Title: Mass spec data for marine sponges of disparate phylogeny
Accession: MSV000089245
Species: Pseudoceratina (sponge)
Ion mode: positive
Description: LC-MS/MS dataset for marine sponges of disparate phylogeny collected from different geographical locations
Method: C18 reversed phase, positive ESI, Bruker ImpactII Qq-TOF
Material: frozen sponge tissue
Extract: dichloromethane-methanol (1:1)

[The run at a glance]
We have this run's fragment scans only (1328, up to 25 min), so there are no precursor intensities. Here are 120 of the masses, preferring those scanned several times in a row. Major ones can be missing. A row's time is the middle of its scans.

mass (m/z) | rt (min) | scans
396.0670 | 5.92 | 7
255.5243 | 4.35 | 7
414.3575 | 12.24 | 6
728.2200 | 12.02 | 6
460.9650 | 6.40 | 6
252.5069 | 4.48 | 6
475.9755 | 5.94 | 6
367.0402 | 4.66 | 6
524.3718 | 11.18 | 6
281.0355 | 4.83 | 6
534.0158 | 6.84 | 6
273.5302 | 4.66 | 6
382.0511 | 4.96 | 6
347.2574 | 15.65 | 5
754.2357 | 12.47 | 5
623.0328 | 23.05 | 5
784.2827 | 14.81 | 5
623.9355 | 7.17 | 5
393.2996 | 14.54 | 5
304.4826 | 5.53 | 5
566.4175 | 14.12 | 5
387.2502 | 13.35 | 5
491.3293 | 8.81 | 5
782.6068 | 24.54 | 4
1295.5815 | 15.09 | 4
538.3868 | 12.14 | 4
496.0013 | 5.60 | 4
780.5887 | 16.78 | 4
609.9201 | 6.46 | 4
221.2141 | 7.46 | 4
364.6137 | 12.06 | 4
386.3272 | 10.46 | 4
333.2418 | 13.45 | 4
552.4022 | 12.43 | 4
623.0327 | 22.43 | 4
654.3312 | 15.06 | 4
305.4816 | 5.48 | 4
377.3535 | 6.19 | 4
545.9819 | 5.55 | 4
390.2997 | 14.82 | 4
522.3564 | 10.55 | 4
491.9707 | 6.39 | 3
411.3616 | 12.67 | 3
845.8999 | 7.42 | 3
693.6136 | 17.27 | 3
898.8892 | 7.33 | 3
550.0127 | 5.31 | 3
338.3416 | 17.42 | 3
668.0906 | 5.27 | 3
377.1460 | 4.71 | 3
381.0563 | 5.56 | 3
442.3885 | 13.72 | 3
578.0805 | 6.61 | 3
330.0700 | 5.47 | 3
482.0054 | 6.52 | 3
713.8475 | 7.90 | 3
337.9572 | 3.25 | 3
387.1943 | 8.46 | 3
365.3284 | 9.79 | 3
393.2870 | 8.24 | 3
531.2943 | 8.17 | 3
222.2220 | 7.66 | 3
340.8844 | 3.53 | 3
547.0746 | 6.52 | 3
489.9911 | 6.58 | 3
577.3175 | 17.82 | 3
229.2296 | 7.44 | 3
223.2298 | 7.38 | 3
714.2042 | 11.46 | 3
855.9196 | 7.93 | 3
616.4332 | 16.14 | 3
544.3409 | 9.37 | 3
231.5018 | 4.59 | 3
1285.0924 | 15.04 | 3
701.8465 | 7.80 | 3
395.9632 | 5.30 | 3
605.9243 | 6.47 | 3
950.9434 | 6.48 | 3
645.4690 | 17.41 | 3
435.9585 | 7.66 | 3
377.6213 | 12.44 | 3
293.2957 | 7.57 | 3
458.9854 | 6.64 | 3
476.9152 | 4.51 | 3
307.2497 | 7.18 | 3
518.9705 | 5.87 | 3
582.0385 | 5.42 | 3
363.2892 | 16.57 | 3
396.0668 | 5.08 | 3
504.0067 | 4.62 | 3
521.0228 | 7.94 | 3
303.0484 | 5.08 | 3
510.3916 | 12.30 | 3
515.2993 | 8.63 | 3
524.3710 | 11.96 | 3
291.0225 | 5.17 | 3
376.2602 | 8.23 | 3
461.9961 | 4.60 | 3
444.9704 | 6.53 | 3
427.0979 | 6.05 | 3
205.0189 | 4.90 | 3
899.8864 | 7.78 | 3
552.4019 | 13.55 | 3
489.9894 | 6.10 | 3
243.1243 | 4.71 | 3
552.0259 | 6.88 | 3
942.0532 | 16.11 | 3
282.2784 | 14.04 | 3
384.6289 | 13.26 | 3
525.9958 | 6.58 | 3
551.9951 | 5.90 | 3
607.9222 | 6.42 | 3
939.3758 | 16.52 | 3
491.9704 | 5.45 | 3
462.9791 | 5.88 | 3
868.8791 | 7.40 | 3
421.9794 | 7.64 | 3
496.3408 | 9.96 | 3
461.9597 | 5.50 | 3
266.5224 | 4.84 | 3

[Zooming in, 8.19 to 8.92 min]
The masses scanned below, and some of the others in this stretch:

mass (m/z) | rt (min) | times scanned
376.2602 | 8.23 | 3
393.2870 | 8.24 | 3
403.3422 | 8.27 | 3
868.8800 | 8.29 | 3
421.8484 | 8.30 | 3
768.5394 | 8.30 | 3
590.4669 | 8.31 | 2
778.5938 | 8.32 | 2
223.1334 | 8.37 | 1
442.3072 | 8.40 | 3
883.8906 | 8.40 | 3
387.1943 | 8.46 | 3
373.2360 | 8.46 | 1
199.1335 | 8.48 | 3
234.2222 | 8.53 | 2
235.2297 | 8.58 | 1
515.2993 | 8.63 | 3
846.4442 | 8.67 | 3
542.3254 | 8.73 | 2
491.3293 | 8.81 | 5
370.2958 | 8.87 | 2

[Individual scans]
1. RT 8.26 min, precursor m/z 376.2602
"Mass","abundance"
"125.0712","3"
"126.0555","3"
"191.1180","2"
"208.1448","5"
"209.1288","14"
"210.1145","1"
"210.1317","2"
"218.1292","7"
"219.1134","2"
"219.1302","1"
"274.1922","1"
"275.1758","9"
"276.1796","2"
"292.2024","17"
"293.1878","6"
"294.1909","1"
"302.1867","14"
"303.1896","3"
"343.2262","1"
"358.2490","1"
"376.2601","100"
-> [M+H]+ of C21H33N3O3, probably CC(C)(C)C(=O)Nc1cc(NC(=O)C(C)(C)C)cc(NC(=O)C(C)(C)C)c1. Estimated probability 0.71. Likely class: Benzene and substituted derivatives.
Assigned peaks:
- m/z 376.2601 C21H34N3O3+ precursor
- m/z 358.2490 C21H32N3O2+ (H2O lost)
- m/z 302.1867 C17H24N3O2+ (C4H10O lost)
- m/z 292.2024 C16H26N3O2+ from *Nc1cc(NC(=O)C(C)(C)C)cc(NC(=O)C(C)(C)C)c1
- m/z 275.1758 C16H23N2O2+ from *c1cc(NC(=O)C(C)(C)C)cc(NC(=O)C(C)(C)C)c1
- m/z 274.1922 C16H24N3O+ (C5H10O2 lost)
- m/z 219.1134 C12H15N2O2+ (C9H19NO lost)
- m/z 218.1292 C12H16N3O+ (C9H18O2 lost)
- m/z 210.1145 C11H16NO3+ (C10H18N2 lost)
- m/z 209.1288 C11H17N2O2+ (C10H17NO lost)
- m/z 208.1448 C11H18N3O+ (C10H16O2 lost)
- m/z 191.1180 C11H15N2O+ (C10H19NO2 lost)
- m/z 126.0555 C6H8NO2+
- m/z 125.0712 C6H9N2O+
Chance of each structure for C21H33N3O3 [M+H]+:
- CC(C)(C)C(=O)Nc1cc(NC(=O)C(C)(C)C)cc(NC(=O)C(C)(C)C)c1 (0.71)
- something else (0.29)

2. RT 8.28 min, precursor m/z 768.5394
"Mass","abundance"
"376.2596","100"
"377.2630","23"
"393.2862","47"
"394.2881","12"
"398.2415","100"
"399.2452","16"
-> Comes out with scan 1, and together they fit one molecule, C21H33N3O3, as [M+H]+ there and [2M+NH4]+ here. [2M+NH4]+ of C21H33N3O3; best candidate, uncertain: CC(C)(C)C(=O)Nc1cc(NC(=O)C(C)(C)C)cc(NC(=O)C(C)(C)C)c1. Estimated probability 0.64. Likely class: Benzene and substituted derivatives. This ion alone may not settle the call.
Assigned peaks:
- m/z 393.2862 C21H37N4O3+
- m/z 376.2596 C21H34N3O3+

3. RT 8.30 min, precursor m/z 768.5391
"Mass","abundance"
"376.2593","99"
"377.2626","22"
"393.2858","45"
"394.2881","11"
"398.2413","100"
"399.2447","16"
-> Appears at about the same time as scan 1, and the two masses fit one molecule, C21H33N3O3, as [M+H]+ there and [2M+NH4]+ here. [2M+NH4]+ of C21H33N3O3; best candidate, uncertain: CC(C)(C)C(=O)Nc1cc(NC(=O)C(C)(C)C)cc(NC(=O)C(C)(C)C)c1. Estimated probability 0.64. Likely class: Benzene and substituted derivatives. This ion alone may not settle the call.

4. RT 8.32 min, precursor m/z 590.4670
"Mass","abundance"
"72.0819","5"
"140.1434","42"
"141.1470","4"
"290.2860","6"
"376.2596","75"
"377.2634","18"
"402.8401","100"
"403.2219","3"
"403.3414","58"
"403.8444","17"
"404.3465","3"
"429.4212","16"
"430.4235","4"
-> By mass alone: 140.1434 C9H18N+, 72.0819 C4H10N+.

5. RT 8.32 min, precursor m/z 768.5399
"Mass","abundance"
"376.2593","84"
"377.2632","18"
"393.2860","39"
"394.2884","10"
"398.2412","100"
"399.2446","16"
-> Appears at about the same time as scan 1, and the two masses fit one molecule, C21H33N3O3, as [M+H]+ there and [2M+NH4]+ here. [2M+NH4]+ of C21H33N3O3; best candidate, uncertain: CC(C)(C)C(=O)Nc1cc(NC(=O)C(C)(C)C)cc(NC(=O)C(C)(C)C)c1. Estimated probability 0.64. Likely class: Benzene and substituted derivatives. This ion alone may not settle the call.

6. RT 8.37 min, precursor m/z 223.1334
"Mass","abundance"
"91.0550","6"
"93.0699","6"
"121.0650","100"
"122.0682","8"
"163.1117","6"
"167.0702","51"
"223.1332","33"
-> Ion C13H19O3+, likely [M+H]+ of C13H18O3; structure open. Estimated probability 0.79.
Assigned peaks:
- m/z 223.1332 C13H19O3+ precursor
- m/z 167.0702 C9H11O3+ (C4H8 lost)
- m/z 163.1117 C11H15O+ (C2H4O2 lost)
- m/z 121.0650 C8H9O+ (C5H10O2 lost)
- m/z 93.0699 C7H9+ (C6H10O3 lost)
- m/z 91.0550 C7H7+ (C6H12O3 lost)
Chance of each structure for C13H18O3 [M+H]+:
- butyl 2-(4-methoxyphenyl)acetate, CCCCOC(=O)Cc1ccc(OC)cc1 (0.21)
- something else (0.79)

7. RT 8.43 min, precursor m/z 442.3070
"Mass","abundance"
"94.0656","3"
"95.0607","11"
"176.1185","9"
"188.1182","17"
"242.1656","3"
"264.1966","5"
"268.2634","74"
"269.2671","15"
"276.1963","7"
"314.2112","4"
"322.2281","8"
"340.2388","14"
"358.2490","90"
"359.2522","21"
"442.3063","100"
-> The ion is C26H40N3O3+. Estimated probability 0.92.
Assigned peaks:
- m/z 442.3063 C26H40N3O3+ precursor
- m/z 358.2490 C21H32N3O2+ (C5H8O lost)
- m/z 340.2388 C21H30N3O+ (C5H10O2 lost)
- m/z 322.2281 C21H28N3+ (C5H12O3 lost)
- m/z 276.1963 C17H26NO2+ (C9H14N2O lost)
- m/z 268.2634 C17H34NO+ (C9H6N2O2 lost)
- m/z 264.1966 C16H26NO2+ (C10H14N2O lost)
- m/z 188.1182 C11H14N3+
- m/z 176.1185 C10H14N3+
- m/z 95.0607 C5H7N2+

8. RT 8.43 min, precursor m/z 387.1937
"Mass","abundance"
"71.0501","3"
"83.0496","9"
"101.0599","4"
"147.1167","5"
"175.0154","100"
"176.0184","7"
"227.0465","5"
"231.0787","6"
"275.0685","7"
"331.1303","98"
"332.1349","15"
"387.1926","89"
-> Tentative composition C19H32O6P+. Estimated probability 0.66.
Assigned peaks:
- m/z 387.1926 C19H32O6P+ precursor
- m/z 331.1303 C15H24O6P+ (C4H8 lost)
- m/z 275.0685 C11H16O6P+ (C8H16 lost)
- m/z 231.0787 C10H16O4P+ (C9H16O2 lost)
- m/z 227.0465 C10H12O4P+ (C9H20O2 lost)
- m/z 175.0154 C6H8O4P+
- m/z 147.1167 C11H15+
- m/z 83.0496 C5H7O+
Chance of each structure for C19H31O6P [M+H]+:
- CC(C)(C)c1ccc(OP2(=O)OCC(CO)(CO)CO2)c(C(C)(C)C)c1 (in silico) (0.18)
- something else (0.82)

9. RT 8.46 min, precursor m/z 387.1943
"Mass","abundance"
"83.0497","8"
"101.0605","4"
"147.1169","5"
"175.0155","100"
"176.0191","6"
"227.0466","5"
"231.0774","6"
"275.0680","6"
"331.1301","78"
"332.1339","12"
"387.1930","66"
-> Tentative composition C19H32O6P+. Estimated probability 0.66.
Assigned peaks:
- m/z 387.1930 C19H32O6P+ precursor
- m/z 331.1301 C15H24O6P+ (C4H8 lost)
- m/z 275.0680 C11H16O6P+ (C8H16 lost)
- m/z 231.0774 C10H16O4P+ (C9H16O2 lost)
- m/z 227.0466 C10H12O4P+ (C9H20O2 lost)
- m/z 175.0155 C6H8O4P+
- m/z 147.1169 C11H15+
- m/z 83.0497 C5H7O+
Chance of each structure for C19H31O6P [M+H]+:
- CC(C)(C)c1ccc(OP2(=O)OCC(CO)(CO)CO2)c(C(C)(C)C)c1 (in silico) (0.18)
- something else (0.82)

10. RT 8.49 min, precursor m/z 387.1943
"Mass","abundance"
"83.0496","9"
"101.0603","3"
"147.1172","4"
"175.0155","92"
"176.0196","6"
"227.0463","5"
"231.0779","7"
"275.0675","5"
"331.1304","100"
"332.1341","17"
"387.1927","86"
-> Tentative composition C19H32O6P+. Estimated probability 0.66.
Assigned peaks:
- m/z 387.1927 C19H32O6P+ precursor
- m/z 331.1304 C15H24O6P+ (C4H8 lost)
- m/z 275.0675 C11H16O6P+ (C8H16 lost)
- m/z 231.0779 C10H16O4P+ (C9H16O2 lost)
- m/z 227.0463 C10H12O4P+ (C9H20O2 lost)
- m/z 175.0155 C6H8O4P+
- m/z 83.0496 C5H7O+
Chance of each structure for C19H31O6P [M+H]+:
- CC(C)(C)c1ccc(OP2(=O)OCC(CO)(CO)CO2)c(C(C)(C)C)c1 (in silico) (0.18)
- something else (0.82)

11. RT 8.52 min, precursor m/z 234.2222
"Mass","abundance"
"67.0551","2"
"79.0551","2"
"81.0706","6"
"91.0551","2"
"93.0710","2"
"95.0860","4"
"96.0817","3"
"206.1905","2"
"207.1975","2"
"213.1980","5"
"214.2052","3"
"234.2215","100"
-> Ion C16H28N+, likely [M+H]+ of C16H27N; structure open. Estimated probability 0.78.
Assigned peaks:
- m/z 234.2215 C16H28N+ precursor
- m/z 206.1905 C14H24N+ (C2H4 lost)
- m/z 96.0817 C6H10N+ (C10H18 lost)
- m/z 95.0860 C7H11+ (C9H17N lost)
- m/z 93.0710 C7H9+ (C9H19N lost)
- m/z 91.0551 C7H7+ (C9H21N lost)
- m/z 81.0706 C6H9+ (C10H19N lost)
- m/z 79.0551 C6H7+ (C10H21N lost)
- m/z 67.0551 C5H7+ (C11H21N lost)

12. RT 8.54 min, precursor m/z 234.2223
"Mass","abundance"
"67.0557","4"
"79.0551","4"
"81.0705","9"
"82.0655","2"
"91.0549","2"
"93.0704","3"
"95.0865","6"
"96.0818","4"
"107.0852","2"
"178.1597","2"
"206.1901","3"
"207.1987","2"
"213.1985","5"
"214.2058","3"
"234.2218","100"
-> Ion C16H28N+, likely [M+H]+ of C16H27N; structure open. Estimated probability 0.77.
Assigned peaks:
- m/z 234.2218 C16H28N+ precursor
- m/z 206.1901 C14H24N+ (C2H4 lost)
- m/z 178.1597 C12H20N+ (C4H8 lost)
- m/z 107.0852 C8H11+ (C8H17N lost)
- m/z 96.0818 C6H10N+ (C10H18 lost)
- m/z 95.0865 C7H11+ (C9H17N lost)
- m/z 93.0704 C7H9+ (C9H19N lost)
- m/z 91.0549 C7H7+ (C9H21N lost)
- m/z 82.0655 C5H8N+ (C11H20 lost)
- m/z 81.0705 C6H9+ (C10H19N lost)
- m/z 79.0551 C6H7+ (C10H21N lost)
- m/z 67.0557 C5H7+ (C11H21N lost)

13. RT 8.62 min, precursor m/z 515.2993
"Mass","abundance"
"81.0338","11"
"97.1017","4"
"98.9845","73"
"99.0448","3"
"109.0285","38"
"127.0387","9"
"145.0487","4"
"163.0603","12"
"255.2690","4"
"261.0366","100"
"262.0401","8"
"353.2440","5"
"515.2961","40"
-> Tentative composition C23H48O10P+. Estimated probability 0.69.
Assigned peaks:
- m/z 515.2961 C23H48O10P+ precursor
- m/z 353.2440 C17H38O5P+ (C6H10O5 lost)
- m/z 261.0366 C6H14O9P+
- m/z 163.0603 C6H11O5+
- m/z 127.0387 C6H7O3+
- m/z 109.0285 C6H5O2+
- m/z 98.9845 H4O4P+
- m/z 81.0338 C5H5O+

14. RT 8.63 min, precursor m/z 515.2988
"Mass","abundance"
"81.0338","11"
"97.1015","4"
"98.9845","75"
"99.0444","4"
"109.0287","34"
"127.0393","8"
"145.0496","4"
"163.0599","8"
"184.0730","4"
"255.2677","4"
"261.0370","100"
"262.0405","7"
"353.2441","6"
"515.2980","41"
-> Tentative composition C23H48O10P+. Estimated probability 0.69.
Assigned peaks:
- m/z 515.2980 C23H48O10P+ precursor
- m/z 353.2441 C17H38O5P+ (C6H10O5 lost)
- m/z 261.0370 C6H14O9P+
- m/z 255.2677 C17H35O+
- m/z 163.0599 C6H11O5+
- m/z 145.0496 C6H9O4+
- m/z 127.0393 C6H7O3+
- m/z 109.0287 C6H5O2+
- m/z 99.0444 C5H7O2+
- m/z 98.9845 H4O4P+
- m/z 81.0338 C5H5O+

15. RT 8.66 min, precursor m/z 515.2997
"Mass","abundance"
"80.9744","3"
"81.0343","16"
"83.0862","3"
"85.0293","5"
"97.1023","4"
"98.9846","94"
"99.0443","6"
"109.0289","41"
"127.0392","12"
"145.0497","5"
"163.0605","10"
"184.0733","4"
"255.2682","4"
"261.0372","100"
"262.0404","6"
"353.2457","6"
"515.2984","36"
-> Tentative composition C23H48O10P+. Estimated probability 0.69.
Assigned peaks:
- m/z 515.2984 C23H48O10P+ precursor
- m/z 353.2457 C17H38O5P+ (C6H10O5 lost)
- m/z 163.0605 C6H11O5+
- m/z 145.0497 C6H9O4+
- m/z 127.0392 C6H7O3+
- m/z 109.0289 C6H5O2+
- m/z 99.0443 C5H7O2+
- m/z 98.9846 H4O4P+
- m/z 85.0293 C4H5O2+
- m/z 81.0343 C5H5O+

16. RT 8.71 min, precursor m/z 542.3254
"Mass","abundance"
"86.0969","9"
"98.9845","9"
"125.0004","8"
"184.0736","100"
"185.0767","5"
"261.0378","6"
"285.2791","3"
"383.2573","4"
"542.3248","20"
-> The ion is C28H49NO7P+. Estimated probability 1.00. Likely class: Glycerophospholipids.
Assigned peaks:
- m/z 542.3248 C28H49NO7P+ precursor
- m/z 184.0736 C5H15NO4P+
- m/z 125.0004 C2H6O4P+
- m/z 98.9845 H4O4P+
- m/z 86.0969 C5H12N+

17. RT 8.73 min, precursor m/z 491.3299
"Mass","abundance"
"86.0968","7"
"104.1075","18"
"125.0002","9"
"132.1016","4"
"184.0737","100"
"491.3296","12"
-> Tentatively the lipid SM 19:2;O2 (C24H47N2O6P, [M+H]+). Estimated probability 0.66.
Assigned peaks:
- m/z 491.3296 C24H48N2O6P+ precursor
- m/z 184.0737 C5H15NO4P+
- m/z 125.0002 C2H6O4P+
- m/z 104.1075 C5H14NO+
- m/z 86.0968 C5H12N+

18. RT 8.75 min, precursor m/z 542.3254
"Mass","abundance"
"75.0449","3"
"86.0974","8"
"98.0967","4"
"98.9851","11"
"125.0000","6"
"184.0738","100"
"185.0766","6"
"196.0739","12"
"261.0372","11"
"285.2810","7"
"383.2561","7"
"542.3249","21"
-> The ion is C28H49NO7P+. Estimated probability 0.99. Likely class: Glycerophospholipids.
Assigned peaks:
- m/z 542.3249 C28H49NO7P+ precursor
- m/z 285.2810 C18H37O2+
- m/z 196.0739 C6H15NO4P+
- m/z 184.0738 C5H15NO4P+
- m/z 125.0000 C2H6O4P+
- m/z 98.9851 H4O4P+
- m/z 86.0974 C5H12N+

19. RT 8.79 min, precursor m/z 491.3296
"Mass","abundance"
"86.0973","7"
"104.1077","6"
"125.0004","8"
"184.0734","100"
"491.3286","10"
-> Tentatively the lipid SM 19:2;O2 (C24H47N2O6P, [M+H]+). Estimated probability 0.66.
Assigned peaks:
- m/z 491.3286 C24H48N2O6P+ precursor
- m/z 184.0734 C5H15NO4P+
- m/z 125.0004 C2H6O4P+
- m/z 104.1077 C5H14NO+
- m/z 86.0973 C5H12N+

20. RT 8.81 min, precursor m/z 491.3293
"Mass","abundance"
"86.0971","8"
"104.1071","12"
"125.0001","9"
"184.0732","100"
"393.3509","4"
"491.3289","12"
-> Tentatively the lipid SM 19:2;O2 (C24H47N2O6P, [M+H]+). Estimated probability 0.66.
Assigned peaks:
- m/z 491.3289 C24H48N2O6P+ precursor
- m/z 184.0732 C5H15NO4P+
- m/z 125.0001 C2H6O4P+
- m/z 104.1071 C5H14NO+
- m/z 86.0971 C5H12N+

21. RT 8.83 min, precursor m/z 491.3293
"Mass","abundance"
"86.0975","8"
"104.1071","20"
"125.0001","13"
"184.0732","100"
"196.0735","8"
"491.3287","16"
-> Tentatively the lipid SM 19:2;O2 (C24H47N2O6P, [M+H]+). Estimated probability 0.66.
Assigned peaks:
- m/z 491.3287 C24H48N2O6P+ precursor
- m/z 196.0735 C6H15NO4P+
- m/z 184.0732 C5H15NO4P+
- m/z 125.0001 C2H6O4P+
- m/z 104.1071 C5H14NO+
- m/z 86.0975 C5H12N+

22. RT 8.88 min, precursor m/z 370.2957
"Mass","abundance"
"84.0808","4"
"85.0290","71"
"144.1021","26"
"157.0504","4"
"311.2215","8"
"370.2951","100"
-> Fragments are those of a acylcarnitine. Mass fits CAR 14:1, C21H39NO4, as [M+H]+.
Assigned peaks:
- m/z 370.2951 C21H40NO4+ precursor
- m/z 311.2215 C18H31O4+ (C3H9N lost)
- m/z 157.0504 C7H9O4+
- m/z 144.1021 C7H14NO2+
- m/z 85.0290 C4H5O2+
- m/z 84.0808 C5H10N+

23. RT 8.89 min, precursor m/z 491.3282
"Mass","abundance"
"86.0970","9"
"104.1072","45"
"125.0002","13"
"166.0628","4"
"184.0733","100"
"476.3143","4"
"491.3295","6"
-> Tentatively the lipid SM 19:2;O2 (C24H47N2O6P, [M+H]+). Estimated probability 0.66.
Assigned peaks:
- m/z 491.3295 C24H48N2O6P+ precursor
- m/z 184.0733 C5H15NO4P+
- m/z 125.0002 C2H6O4P+
- m/z 104.1072 C5H14NO+
- m/z 86.0970 C5H12N+

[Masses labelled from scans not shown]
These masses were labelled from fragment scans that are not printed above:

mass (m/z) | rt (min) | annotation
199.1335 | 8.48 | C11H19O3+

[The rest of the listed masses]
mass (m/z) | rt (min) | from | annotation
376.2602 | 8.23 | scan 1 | likely CC(C)(C)C(=O)Nc1cc(NC(=O)C(C)(C)C)cc(NC(=O)C(C)(C)C)c1, C21H33N3O3 [M+H]+, usually a lab contaminant
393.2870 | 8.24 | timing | probably [M+NH4]+ of the molecule that gives 376.2602 (C21H33N3O3), usually a lab contaminant
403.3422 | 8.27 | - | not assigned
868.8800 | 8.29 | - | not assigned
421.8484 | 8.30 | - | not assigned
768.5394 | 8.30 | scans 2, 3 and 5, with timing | probably [2M+NH4]+ of the molecule that gives 376.2602 (C21H33N3O3), usually a lab contaminant
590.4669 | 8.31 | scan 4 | not assigned
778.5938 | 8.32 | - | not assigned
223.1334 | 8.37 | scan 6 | probably C13H18O3 [M+H]+
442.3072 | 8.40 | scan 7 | C26H40N3O3+
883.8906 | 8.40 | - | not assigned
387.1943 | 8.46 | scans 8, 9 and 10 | tentatively C19H32O6P+
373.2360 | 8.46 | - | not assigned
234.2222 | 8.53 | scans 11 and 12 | probably C16H27N [M+H]+
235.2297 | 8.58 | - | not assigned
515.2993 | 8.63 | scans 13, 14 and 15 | tentatively C23H48O10P+
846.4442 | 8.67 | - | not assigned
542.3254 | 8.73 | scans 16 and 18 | C28H49NO7P+
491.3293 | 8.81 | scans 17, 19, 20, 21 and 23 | tentatively SM 19:2;O2, C24H47N2O6P [M+H]+
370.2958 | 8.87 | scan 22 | CAR 14:1, C21H39NO4 [M+H]+

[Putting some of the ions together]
- At 8.23 min, 3 masses probably come from one molecule, likely CC(C)(C)C(=O)Nc1cc(NC(=O)C(C)(C)C)cc(NC(=O)C(C)(C)C)c1 (C21H33N3O3), usually a lab contaminant: 376.2602 [M+H]+, 393.2870 [M+NH4]+ and 768.5394 [2M+NH4]+.